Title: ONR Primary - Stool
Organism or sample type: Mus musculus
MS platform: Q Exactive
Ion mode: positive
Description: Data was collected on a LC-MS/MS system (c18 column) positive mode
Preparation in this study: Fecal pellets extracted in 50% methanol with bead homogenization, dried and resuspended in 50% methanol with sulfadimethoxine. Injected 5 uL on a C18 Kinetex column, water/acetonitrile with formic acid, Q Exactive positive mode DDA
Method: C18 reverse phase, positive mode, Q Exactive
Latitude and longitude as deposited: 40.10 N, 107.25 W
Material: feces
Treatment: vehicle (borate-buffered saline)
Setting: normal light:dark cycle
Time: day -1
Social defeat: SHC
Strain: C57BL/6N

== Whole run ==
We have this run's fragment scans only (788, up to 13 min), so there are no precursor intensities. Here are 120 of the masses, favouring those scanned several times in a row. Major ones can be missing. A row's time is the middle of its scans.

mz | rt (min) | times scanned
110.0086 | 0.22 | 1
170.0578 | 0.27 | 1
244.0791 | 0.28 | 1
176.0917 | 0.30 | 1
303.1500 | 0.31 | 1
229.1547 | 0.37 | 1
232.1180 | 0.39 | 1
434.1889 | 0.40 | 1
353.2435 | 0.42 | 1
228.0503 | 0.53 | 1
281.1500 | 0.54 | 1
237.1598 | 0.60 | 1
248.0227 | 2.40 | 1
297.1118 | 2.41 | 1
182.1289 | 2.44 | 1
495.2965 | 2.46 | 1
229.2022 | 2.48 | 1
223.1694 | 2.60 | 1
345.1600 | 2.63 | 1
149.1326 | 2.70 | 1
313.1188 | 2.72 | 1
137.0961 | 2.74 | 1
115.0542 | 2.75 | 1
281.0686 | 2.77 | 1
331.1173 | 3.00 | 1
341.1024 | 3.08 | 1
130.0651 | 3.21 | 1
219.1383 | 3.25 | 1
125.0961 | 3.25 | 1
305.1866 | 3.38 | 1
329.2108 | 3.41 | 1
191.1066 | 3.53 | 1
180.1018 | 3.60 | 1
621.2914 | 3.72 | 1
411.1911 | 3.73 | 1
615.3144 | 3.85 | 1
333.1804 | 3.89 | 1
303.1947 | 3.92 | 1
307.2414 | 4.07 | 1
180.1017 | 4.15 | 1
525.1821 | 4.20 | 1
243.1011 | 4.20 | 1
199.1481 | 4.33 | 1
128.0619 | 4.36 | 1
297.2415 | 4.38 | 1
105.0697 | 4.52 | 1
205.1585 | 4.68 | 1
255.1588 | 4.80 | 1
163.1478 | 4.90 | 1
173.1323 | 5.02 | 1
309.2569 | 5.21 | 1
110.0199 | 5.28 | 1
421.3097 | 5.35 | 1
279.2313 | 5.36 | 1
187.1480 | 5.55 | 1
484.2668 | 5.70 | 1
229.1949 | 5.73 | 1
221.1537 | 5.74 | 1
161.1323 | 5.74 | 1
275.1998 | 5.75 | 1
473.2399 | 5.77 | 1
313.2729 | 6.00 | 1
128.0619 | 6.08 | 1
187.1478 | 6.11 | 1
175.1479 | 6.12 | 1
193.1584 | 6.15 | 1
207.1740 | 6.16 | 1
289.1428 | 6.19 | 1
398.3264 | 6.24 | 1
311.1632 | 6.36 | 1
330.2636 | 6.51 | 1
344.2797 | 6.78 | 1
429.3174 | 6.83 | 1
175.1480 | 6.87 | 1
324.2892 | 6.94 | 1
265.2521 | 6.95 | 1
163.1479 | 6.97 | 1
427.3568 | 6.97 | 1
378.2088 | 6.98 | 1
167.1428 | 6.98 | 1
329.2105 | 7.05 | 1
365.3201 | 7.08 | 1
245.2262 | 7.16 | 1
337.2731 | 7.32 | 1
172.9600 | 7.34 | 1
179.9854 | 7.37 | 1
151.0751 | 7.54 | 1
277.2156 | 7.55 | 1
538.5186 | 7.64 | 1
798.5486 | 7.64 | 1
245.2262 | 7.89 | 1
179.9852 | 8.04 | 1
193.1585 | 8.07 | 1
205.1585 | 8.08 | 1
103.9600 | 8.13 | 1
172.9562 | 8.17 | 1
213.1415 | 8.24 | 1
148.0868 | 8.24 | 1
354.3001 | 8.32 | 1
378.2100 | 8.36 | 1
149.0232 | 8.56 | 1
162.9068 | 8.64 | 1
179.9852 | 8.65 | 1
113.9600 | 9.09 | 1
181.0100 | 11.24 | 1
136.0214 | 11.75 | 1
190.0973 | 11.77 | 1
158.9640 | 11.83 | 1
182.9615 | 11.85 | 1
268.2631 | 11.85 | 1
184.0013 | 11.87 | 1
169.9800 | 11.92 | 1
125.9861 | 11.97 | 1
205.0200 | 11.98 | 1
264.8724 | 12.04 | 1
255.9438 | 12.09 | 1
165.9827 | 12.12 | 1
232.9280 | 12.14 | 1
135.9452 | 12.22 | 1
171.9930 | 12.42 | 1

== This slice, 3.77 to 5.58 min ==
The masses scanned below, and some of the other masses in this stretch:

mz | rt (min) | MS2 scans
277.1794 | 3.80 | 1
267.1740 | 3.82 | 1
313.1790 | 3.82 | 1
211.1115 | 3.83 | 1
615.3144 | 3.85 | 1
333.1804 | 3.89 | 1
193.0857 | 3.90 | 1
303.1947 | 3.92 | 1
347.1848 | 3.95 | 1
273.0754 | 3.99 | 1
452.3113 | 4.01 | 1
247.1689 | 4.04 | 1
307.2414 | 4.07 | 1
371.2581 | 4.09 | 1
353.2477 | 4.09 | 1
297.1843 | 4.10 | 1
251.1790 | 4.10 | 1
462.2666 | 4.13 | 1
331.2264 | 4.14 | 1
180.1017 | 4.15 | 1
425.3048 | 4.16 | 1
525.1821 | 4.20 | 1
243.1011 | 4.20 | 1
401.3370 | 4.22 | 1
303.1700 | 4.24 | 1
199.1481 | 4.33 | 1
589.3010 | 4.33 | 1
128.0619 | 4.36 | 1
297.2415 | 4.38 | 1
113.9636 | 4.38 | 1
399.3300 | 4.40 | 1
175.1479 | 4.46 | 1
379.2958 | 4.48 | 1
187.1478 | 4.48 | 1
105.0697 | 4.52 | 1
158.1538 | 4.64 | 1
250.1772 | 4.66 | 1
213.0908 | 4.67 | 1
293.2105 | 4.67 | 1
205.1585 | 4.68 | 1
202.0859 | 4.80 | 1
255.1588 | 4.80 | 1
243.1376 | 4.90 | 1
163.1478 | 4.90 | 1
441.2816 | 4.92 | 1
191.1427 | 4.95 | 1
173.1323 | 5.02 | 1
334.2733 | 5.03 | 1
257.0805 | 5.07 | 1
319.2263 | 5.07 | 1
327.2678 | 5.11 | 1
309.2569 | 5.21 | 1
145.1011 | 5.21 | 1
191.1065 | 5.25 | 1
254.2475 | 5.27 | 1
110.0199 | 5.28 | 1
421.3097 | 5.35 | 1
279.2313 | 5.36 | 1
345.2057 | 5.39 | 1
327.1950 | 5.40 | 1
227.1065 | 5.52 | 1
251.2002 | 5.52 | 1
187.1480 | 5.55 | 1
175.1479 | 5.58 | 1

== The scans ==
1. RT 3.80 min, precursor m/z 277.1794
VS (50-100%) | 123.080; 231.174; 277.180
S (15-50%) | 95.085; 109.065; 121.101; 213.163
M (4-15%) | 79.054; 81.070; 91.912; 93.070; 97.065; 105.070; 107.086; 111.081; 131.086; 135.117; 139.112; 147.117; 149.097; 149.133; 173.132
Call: Ion formula C17H25O3+; adduct and structure open. Estimated probability 1.00.
Peaks: 277.180 C17H25O3+ precursor; 231.174 C16H23O+ (loss of CH2O2); 213.163 C16H21+ (loss of CH2O2 + H2O); 173.132 C13H17+; 149.133 C11H17+; 149.097 C10H13O+; 147.117 C11H15+; 139.112 C9H15O+; 135.117 C10H15+; 131.086 C10H11+; 123.080 C8H11O+; 121.101 C9H13+; 111.081 C7H11O+; 109.065 C7H9O+; 107.086 C8H11+; 105.070 C8H9+; 97.065 C6H9O+; 95.085 C7H11+; 93.070 C7H9+; 81.070 C6H9+; 79.054 C6H7+

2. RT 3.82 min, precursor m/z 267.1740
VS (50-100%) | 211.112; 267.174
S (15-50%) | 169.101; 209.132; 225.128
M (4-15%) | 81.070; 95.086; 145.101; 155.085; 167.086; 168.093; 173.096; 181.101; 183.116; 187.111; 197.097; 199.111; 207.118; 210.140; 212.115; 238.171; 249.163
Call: Ion formula C19H23O+; adduct and structure open. Estimated probability 0.99.
Peaks: 267.174 C19H23O+ precursor; 249.163 C19H21+ (loss of H2O); 225.128 C16H17O+ (loss of C3H6); 211.112 C15H15O+ (loss of C4H8); 209.132 C16H17+ (loss of C3H6O); 207.118 C16H15+ (loss of C3H8O); 199.111 C14H15O+ (loss of C5H8); 197.097 C14H13O+ (loss of C5H10); 187.111 C13H15O+ (loss of C6H8); 183.116 C14H15+ (loss of C5H8O); 181.101 C14H13+ (loss of C5H10O); 173.096 C12H13O+ (loss of C7H10); 169.101 C13H13+ (loss of C6H10O); 167.086 C13H11+; 155.085 C12H11+; 145.101 C11H13+; 95.086 C7H11+; 81.070 C6H9+

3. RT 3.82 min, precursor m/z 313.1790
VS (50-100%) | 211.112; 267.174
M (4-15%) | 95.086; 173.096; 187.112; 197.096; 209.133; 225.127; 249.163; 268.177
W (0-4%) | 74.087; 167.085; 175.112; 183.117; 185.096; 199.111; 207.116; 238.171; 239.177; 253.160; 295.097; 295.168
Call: Ion formula C20H25O3+; adduct and structure open. Estimated probability 1.00.
Peaks: 267.174 C19H23O+ (loss of CH2O2); 249.163 C19H21+ (loss of CH2O2 + H2O); 225.127 C16H17O+ (loss of C4H8O2); 211.112 C15H15O+; 209.133 C16H17+; 197.096 C14H13O+; 187.112 C13H15O+; 173.096 C12H13O+; 95.086 C7H11+

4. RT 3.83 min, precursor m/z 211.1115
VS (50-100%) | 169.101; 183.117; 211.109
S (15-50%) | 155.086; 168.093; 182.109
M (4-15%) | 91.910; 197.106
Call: Ion formula C15H15O+; adduct and structure open. Estimated probability 1.00.
Peaks: 211.109 C15H15O+ precursor; 183.117 C14H15+ (loss of CO); 182.109 C14H14+•; 169.101 C13H13+ (loss of C2H2O); 168.093 C13H12+•; 155.086 C12H11+ (loss of C3H4O)

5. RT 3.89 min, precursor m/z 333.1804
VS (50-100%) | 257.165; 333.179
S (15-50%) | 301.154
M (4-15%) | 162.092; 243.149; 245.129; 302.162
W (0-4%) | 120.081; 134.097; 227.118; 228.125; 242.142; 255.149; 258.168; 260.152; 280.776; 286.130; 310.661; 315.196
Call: Likely formula C18H24N2O4 ([M+H]+, ion C18H25N2O4+). Estimated probability 0.97.
Peaks: 333.179 C18H25N2O4+ precursor; 302.162 C17H22N2O3+•; 301.154 C17H21N2O3+ (loss of CH4O); 257.165 C16H21N2O+ (loss of C2H4O3); 245.129 C14H17N2O2+ (loss of C4H8O2); 243.149 C15H19N2O+ (loss of C3H6O3); 162.092 C10H12NO+

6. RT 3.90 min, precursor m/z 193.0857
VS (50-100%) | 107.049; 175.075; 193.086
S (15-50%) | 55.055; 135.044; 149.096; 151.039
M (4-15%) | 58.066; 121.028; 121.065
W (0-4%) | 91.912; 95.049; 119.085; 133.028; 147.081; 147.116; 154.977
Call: Ion formula C11H13O3+; adduct and structure open. Estimated probability 1.00.
Peaks: 193.086 C11H13O3+ precursor; 175.075 C11H11O2+ (loss of H2O); 151.039 C8H7O3+ (loss of C3H6); 149.096 C10H13O+ (loss of CO2); 147.081 C10H11O+ (loss of CH2O2); 135.044 C8H7O2+ (loss of C3H6O); 121.065 C8H9O+ (loss of C3H4O2); 121.028 C7H5O2+ (loss of C4H8O); 119.085 C9H11+ (loss of C2H2O3); 107.049 C7H7O+ (loss of C4H6O2); 95.049 C6H7O+ (loss of C5H6O2); 55.055 C4H7+

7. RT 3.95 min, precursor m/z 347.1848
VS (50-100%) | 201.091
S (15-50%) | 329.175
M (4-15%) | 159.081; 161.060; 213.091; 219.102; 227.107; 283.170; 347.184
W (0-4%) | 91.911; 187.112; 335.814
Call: Ion formula C20H27O5+; adduct and structure open. Estimated probability 1.00. Class: Prenol lipids.
Peaks: 347.184 C20H27O5+ precursor; 329.175 C20H25O4+ (loss of H2O); 283.170 C19H23O2+ (loss of CH2O2 + H2O); 227.107 C15H15O2+; 219.102 C13H15O3+; 213.091 C14H13O2+; 201.091 C13H13O2+; 161.060 C10H9O2+; 159.081 C11H11O+

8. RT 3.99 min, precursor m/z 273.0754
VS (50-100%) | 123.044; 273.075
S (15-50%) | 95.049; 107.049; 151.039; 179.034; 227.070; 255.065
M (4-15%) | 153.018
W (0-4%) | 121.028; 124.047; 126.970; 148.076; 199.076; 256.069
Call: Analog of Dihydrodaidzein (O=C1c2ccc(O)cc2OCC1c1ccc(O)cc1); mass difference +15.9949, +O. (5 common, 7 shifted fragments) So [M+H]+ of C15H12O5. Reads as an extra oxygen (hydroxylated or oxidized form). The scaffold is a hypothesis.
Peaks: 273.075 C15H13O5+ precursor; 255.065 C15H11O4+ (loss of H2O); 227.070 C14H11O3+ (loss of CH2O2); 199.076 C13H11O2+ (loss of C2H2O3); 179.034 C9H7O4+ (loss of C6H6O); 153.018 C7H5O4+; 151.039 C8H7O3+; 123.044 C7H7O2+; 121.028 C7H5O2+; 107.049 C7H7O+; 95.049 C6H7O+

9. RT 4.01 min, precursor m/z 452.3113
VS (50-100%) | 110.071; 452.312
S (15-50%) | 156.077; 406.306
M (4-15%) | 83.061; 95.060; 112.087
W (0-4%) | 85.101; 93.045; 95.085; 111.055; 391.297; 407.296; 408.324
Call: Likely formula C24H41N3O5 ([M+H]+, ion C24H42N3O5+). Estimated probability 0.92.
Peaks: 452.312 C24H42N3O5+ precursor; 406.306 C23H40N3O3+ (loss of CH2O2); 156.077 C6H10N3O2+; 112.087 C5H10N3+; 110.071 C5H8N3+; 95.060 C5H7N2+; 83.061 C4H7N2+
Structure candidates for C24H41N3O5 [M+H]+, most likely first: O=C(O)CCCCCCCCCCCCCCCCC(=O)NC(Cc1cnc[nH]1)C(=O)O (in silico) (0.09); O=C(CCCCCCCC1OC1CCCCCCCCO)NC(Cc1cnc[nH]1)C(=O)O (in silico) (0.05); something else (0.86)

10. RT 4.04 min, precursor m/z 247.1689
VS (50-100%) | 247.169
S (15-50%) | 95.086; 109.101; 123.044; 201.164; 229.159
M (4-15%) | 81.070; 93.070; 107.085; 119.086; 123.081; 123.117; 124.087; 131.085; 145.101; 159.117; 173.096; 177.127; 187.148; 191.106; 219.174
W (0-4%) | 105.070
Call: Ion formula C16H23O2+; adduct and structure open. Estimated probability 1.00.
Peaks: 247.169 C16H23O2+ precursor; 229.159 C16H21O+ (loss of H2O); 219.174 C15H23O+ (loss of CO); 201.164 C15H21+ (loss of CH2O2); 191.106 C12H15O2+ (loss of C4H8); 187.148 C14H19+ (loss of C2H4O2); 177.127 C12H17O+ (loss of C4H6O); 173.096 C12H13O+ (loss of C4H10O); 159.117 C12H15+ (loss of C4H8O2); 145.101 C11H13+; 131.085 C10H11+; 123.117 C9H15+; 123.081 C8H11O+; 123.044 C7H7O2+; 119.086 C9H11+; 109.101 C8H13+; 107.085 C8H11+; 105.070 C8H9+; 95.086 C7H11+; 93.070 C7H9+; 81.070 C6H9+

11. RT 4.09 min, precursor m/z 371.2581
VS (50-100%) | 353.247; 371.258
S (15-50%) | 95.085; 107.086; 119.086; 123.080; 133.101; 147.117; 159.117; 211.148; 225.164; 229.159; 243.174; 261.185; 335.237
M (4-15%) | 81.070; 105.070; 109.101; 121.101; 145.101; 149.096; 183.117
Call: Ion formula C24H35O3+; adduct and structure open. Estimated probability 1.00. Class: Steroids and steroid derivatives.
Peaks: 371.258 C24H35O3+ precursor; 353.247 C24H33O2+ (loss of H2O); 335.237 C24H31O+ (loss of 2 H2O); 261.185 C17H25O2+; 243.174 C17H23O+; 229.159 C16H21O+; 225.164 C17H21+; 211.148 C16H19+; 183.117 C14H15+; 159.117 C12H15+; 149.096 C10H13O+; 147.117 C11H15+; 145.101 C11H13+; 133.101 C10H13+; 123.080 C8H11O+; 121.101 C9H13+; 119.086 C9H11+; 109.101 C8H13+; 107.086 C8H11+; 105.070 C8H9+; 95.085 C7H11+; 81.070 C6H9+

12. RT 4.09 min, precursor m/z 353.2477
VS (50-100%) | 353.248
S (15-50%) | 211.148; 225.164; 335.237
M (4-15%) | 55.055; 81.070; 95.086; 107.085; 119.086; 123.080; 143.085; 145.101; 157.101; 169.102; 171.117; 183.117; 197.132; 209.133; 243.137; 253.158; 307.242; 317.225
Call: Ion formula C24H33O2+; adduct and structure open. Estimated probability 1.00.
Peaks: 353.248 C24H33O2+ precursor; 335.237 C24H31O+ (loss of H2O); 317.225 C24H29+ (loss of 2 H2O); 307.242 C23H31+ (loss of CH2O2); 253.158 C18H21O+; 225.164 C17H21+; 211.148 C16H19+; 209.133 C16H17+; 197.132 C15H17+; 183.117 C14H15+; 171.117 C13H15+; 169.102 C13H13+; 157.101 C12H13+; 145.101 C11H13+; 143.085 C11H11+; 123.080 C8H11O+; 119.086 C9H11+; 107.085 C8H11+; 95.086 C7H11+; 81.070 C6H9+; 55.055 C4H7+

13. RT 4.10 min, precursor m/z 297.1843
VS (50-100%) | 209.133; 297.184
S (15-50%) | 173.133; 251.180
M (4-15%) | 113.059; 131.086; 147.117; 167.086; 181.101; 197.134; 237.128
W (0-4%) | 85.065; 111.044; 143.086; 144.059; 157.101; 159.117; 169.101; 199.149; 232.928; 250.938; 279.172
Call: Ion formula C20H25O2+; adduct and structure open. Estimated probability 1.00.
Peaks: 297.184 C20H25O2+ precursor; 251.180 C19H23+ (loss of CH2O2); 237.128 C17H17O+ (loss of C3H8O); 209.133 C16H17+ (loss of C4H8O2); 197.134 C15H17+; 181.101 C14H13+; 173.133 C13H17+; 167.086 C13H11+; 147.117 C11H15+; 131.086 C10H11+; 113.059 C6H9O2+

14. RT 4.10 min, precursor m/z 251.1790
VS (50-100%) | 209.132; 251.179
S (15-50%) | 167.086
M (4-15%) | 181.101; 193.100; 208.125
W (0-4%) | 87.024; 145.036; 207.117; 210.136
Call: Ion formula C19H23+; adduct and structure open. Estimated probability 1.00.
Peaks: 251.179 C19H23+ precursor; 209.132 C16H17+ (loss of C3H6); 181.101 C14H13+ (loss of C5H10); 167.086 C13H11+ (loss of C6H12)

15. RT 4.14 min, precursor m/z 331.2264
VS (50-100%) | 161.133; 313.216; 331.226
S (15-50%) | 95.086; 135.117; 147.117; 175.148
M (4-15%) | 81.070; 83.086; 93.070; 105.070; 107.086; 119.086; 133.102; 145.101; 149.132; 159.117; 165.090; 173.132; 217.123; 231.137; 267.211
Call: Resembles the [M+H-2H2O]+ spectrum of Muricholic acid (CC(CCC(=O)O)C1CCC2C3C(O)C(O)C4CC(O)CCC4(C)C3CCC12C, m/z 373.2737); the precursor differs by -C3H6. 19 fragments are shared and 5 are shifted. That gives C21H31O3+. The formula is firmer than the structure.
Peaks: 331.226 C21H31O3+ precursor; 313.216 C21H29O2+ (loss of H2O); 175.148 C13H19+; 173.132 C13H17+; 165.090 C10H13O2+; 161.133 C12H17+; 159.117 C12H15+; 149.132 C11H17+; 147.117 C11H15+; 145.101 C11H13+; 135.117 C10H15+; 133.102 C10H13+; 119.086 C9H11+; 107.086 C8H11+; 105.070 C8H9+; 95.086 C7H11+; 93.070 C7H9+; 83.086 C6H11+; 81.070 C6H9+

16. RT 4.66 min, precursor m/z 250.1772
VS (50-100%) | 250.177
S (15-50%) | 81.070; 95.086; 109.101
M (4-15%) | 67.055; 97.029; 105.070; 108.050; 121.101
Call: Ion formula C13H25NNaO2+; adduct and structure open. This ion alone may not settle the call. Estimated probability 0.95.
Peaks: 250.177 C13H25NNaO2+ precursor; 121.101 C9H13+; 109.101 C8H13+; 105.070 C8H9+; 97.029 C5H5O2+; 95.086 C7H11+; 81.070 C6H9+; 67.055 C5H7+

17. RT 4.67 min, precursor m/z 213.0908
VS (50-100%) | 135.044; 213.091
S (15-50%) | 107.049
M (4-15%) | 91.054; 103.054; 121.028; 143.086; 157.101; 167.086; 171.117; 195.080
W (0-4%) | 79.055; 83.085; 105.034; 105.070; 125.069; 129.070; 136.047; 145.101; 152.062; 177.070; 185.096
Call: Ion formula C14H13O2+; adduct and structure open. Estimated probability 1.00. Class: Stilbenes.
Peaks: 213.091 C14H13O2+ precursor; 195.080 C14H11O+ (loss of H2O); 167.086 C13H11+ (loss of CH2O2); 157.101 C12H13+ (loss of C2O2); 143.086 C11H11+ (loss of C3H2O2); 135.044 C8H7O2+ (loss of C6H6); 121.028 C7H5O2+ (loss of C7H8); 107.049 C7H7O+; 103.054 C8H7+; 91.054 C7H7+

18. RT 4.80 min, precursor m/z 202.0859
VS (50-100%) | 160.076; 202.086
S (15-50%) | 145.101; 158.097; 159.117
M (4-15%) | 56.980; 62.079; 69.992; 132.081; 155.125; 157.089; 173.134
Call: Ion formula C12H12NO2+; adduct and structure open. Estimated probability 0.99.
Peaks: 202.086 C12H12NO2+ precursor; 160.076 C10H10NO+ (loss of C2H2O); 158.097 C11H12N+ (loss of CO2); 132.081 C9H10N+ (loss of C3H2O2); 69.992 C2NO2+
Structure candidates for C12H13NO3 [M+H-H2O]+, most likely first: 3-hydroxy-3-(1-methylindol-3-yl)propanoic acid, Cn1cc(C(O)CC(=O)O)c2ccccc21 (0.18); something else (0.82)

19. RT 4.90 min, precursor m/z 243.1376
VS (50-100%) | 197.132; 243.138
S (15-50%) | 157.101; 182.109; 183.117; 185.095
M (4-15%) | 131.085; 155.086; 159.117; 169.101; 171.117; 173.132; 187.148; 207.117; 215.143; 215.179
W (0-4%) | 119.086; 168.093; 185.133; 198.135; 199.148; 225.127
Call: Ion formula C16H19O2+; adduct and structure open. Estimated probability 0.99.
Peaks: 243.138 C16H19O2+ precursor; 215.143 C15H19O+ (loss of CO); 207.117 C16H15+ (loss of 2 H2O); 197.132 C15H17+ (loss of CH2O2); 187.148 C14H19+ (loss of C2O2); 185.095 C13H13O+ (loss of C3H6O); 183.117 C14H15+ (loss of C2H4O2); 182.109 C14H14+•; 173.132 C13H17+ (loss of C3H2O2); 171.117 C13H15+ (loss of C3H4O2); 169.101 C13H13+ (loss of C3H6O2); 159.117 C12H15+ (loss of C4H4O2); 157.101 C12H13+ (loss of C4H6O2); 155.086 C12H11+ (loss of C4H8O2); 131.085 C10H11+

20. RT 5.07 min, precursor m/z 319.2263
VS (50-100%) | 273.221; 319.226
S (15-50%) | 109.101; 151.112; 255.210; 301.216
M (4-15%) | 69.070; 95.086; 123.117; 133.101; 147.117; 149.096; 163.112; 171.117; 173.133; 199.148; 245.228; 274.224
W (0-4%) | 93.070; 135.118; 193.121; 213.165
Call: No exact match. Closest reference: 7-hydroxy-1,4a-dimethyl-9-oxo-7-propan-2-yl-2,3,4,4b,5,6,10,10a-octahydrophenanthrene-1-carboxylic acid, CC(C)C1(O)C=C2C(=O)CC3C(C)(C(=O)O)CCCC3(C)C2CC1 ([M+H-H2O]+ 317.2111), shifted by +2.0157 (+H2). 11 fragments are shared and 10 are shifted. That gives C20H31O3+. Reads as two more hydrogens (a reduced form). The scaffold is a hypothesis.
Peaks: 319.226 C20H31O3+ precursor; 301.216 C20H29O2+ (loss of H2O); 273.221 C19H29O+ (loss of CH2O2); 255.210 C19H27+ (loss of CH2O2 + H2O); 199.148 C15H19+; 173.133 C13H17+; 163.112 C11H15O+; 151.112 C10H15O+; 149.096 C10H13O+; 147.117 C11H15+; 135.118 C10H15+; 133.101 C10H13+; 123.117 C9H15+; 109.101 C8H13+; 95.086 C7H11+; 93.070 C7H9+

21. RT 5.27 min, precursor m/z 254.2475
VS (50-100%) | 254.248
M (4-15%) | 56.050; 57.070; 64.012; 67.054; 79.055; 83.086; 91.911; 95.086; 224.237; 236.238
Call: Ion formula C16H32NO+; adduct and structure open. Estimated probability 0.99.
Peaks: 254.248 C16H32NO+ precursor; 236.238 C16H30N+ (loss of H2O); 224.237 C15H30N+ (loss of CH2O); 95.086 C7H11+; 83.086 C6H11+; 79.055 C6H7+; 67.054 C5H7+; 57.070 C4H9+; 56.050 C3H6N+

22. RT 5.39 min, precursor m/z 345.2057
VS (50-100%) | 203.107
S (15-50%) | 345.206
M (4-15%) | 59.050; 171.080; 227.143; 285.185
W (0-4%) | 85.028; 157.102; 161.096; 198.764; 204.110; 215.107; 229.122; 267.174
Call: Likely formula C21H28O4 ([M+H]+, ion C21H29O4+). Estimated probability 0.99. Class: Prenol lipids.
Peaks: 345.206 C21H29O4+ precursor; 285.185 C19H25O2+ (loss of C2H4O2); 227.143 C16H19O+; 203.107 C13H15O2+; 171.080 C12H11O+; 59.050 C3H7O+
Structure candidates for C21H28O4 [M+H]+, most likely first: Methyl 15-hydroxy-7-oxodehydroabietate, COC(=O)C1(C)CCCC2(C)c3ccc(C(C)(C)O)cc3C(=O)CC12 (0.38); COC(=O)C1(C)CCCC2(C)c3cc(OC)c(C(C)=O)cc3CCC12 (0.27); COC(=O)C1(C)CCCC2(C)c3cc(O)c(C(C)C)cc3C(=O)CC12 (0.05); something else (0.30)

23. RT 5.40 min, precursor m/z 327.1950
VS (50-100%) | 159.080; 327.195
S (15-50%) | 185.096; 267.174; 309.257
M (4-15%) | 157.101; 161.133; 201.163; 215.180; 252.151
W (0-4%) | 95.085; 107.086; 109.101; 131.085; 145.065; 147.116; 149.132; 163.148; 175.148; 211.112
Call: Ion formula C21H27O3+; adduct and structure open. Estimated probability 1.00.
Peaks: 327.195 C21H27O3+ precursor; 267.174 C19H23O+ (loss of C2H4O2); 252.151 C18H20O+•; 215.180 C16H23+; 201.163 C15H21+; 185.096 C13H13O+; 161.133 C12H17+; 159.080 C11H11O+; 157.101 C12H13+

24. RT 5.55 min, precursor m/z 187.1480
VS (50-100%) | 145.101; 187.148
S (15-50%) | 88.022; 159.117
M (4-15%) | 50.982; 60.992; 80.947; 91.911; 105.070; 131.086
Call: Ion formula C14H19+; adduct and structure open. Estimated probability 1.00.
Peaks: 187.148 C14H19+ precursor; 159.117 C12H15+ (loss of C2H4); 145.101 C11H13+ (loss of C3H6); 131.086 C10H11+ (loss of C4H8); 105.070 C8H9+ (loss of C6H10)

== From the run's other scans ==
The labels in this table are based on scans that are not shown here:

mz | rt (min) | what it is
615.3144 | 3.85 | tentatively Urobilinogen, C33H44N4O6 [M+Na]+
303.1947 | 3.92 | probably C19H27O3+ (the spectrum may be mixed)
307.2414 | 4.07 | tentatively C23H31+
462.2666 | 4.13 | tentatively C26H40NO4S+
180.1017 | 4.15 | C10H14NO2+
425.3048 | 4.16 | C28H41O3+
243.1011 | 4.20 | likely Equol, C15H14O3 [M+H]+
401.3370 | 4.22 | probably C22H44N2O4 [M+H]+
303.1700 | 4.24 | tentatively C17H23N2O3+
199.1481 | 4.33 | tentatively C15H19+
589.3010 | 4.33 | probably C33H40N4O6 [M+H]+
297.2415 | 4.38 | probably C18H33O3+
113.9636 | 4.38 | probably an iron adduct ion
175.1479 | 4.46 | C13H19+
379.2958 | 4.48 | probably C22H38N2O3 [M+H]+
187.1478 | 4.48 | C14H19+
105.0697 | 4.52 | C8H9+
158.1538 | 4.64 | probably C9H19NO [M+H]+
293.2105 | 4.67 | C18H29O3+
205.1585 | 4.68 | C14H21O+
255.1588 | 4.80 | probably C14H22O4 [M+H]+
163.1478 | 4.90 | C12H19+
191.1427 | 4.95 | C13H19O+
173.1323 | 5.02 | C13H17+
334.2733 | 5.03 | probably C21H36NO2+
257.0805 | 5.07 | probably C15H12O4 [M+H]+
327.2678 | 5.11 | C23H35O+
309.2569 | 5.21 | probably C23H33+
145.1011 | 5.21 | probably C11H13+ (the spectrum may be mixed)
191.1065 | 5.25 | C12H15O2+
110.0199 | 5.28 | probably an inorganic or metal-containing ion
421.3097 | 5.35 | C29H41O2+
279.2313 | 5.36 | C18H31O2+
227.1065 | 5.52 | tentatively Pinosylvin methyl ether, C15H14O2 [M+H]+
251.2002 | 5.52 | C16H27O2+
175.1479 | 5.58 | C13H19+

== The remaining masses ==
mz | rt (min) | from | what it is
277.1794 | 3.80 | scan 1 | C17H25O3+
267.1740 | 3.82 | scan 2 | C19H23O+
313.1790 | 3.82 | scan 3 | C20H25O3+
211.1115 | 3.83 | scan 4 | C15H15O+
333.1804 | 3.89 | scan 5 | probably C18H24N2O4 [M+H]+
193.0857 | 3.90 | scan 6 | C11H13O3+
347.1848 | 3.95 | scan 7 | C20H27O5+
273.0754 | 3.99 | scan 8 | probably C15H12O5 [M+H]+
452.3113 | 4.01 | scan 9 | probably C24H41N3O5 [M+H]+
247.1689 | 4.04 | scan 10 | C16H23O2+
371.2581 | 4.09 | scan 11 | C24H35O3+
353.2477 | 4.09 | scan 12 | C24H33O2+
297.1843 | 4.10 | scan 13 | C20H25O2+
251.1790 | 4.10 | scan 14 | C19H23+
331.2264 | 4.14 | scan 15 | C21H31O3+
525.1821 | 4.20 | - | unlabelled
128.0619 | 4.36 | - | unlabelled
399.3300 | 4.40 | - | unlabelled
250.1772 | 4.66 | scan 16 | probably C13H25NNaO2+
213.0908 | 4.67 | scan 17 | C14H13O2+
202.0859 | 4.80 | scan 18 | C12H12NO2+
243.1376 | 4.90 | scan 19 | C16H19O2+
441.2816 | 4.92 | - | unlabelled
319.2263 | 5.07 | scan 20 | C20H31O3+
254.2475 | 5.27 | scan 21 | C16H32NO+
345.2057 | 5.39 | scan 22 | probably C21H28O4 [M+H]+
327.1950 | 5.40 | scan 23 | C21H27O3+
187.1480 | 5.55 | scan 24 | C14H19+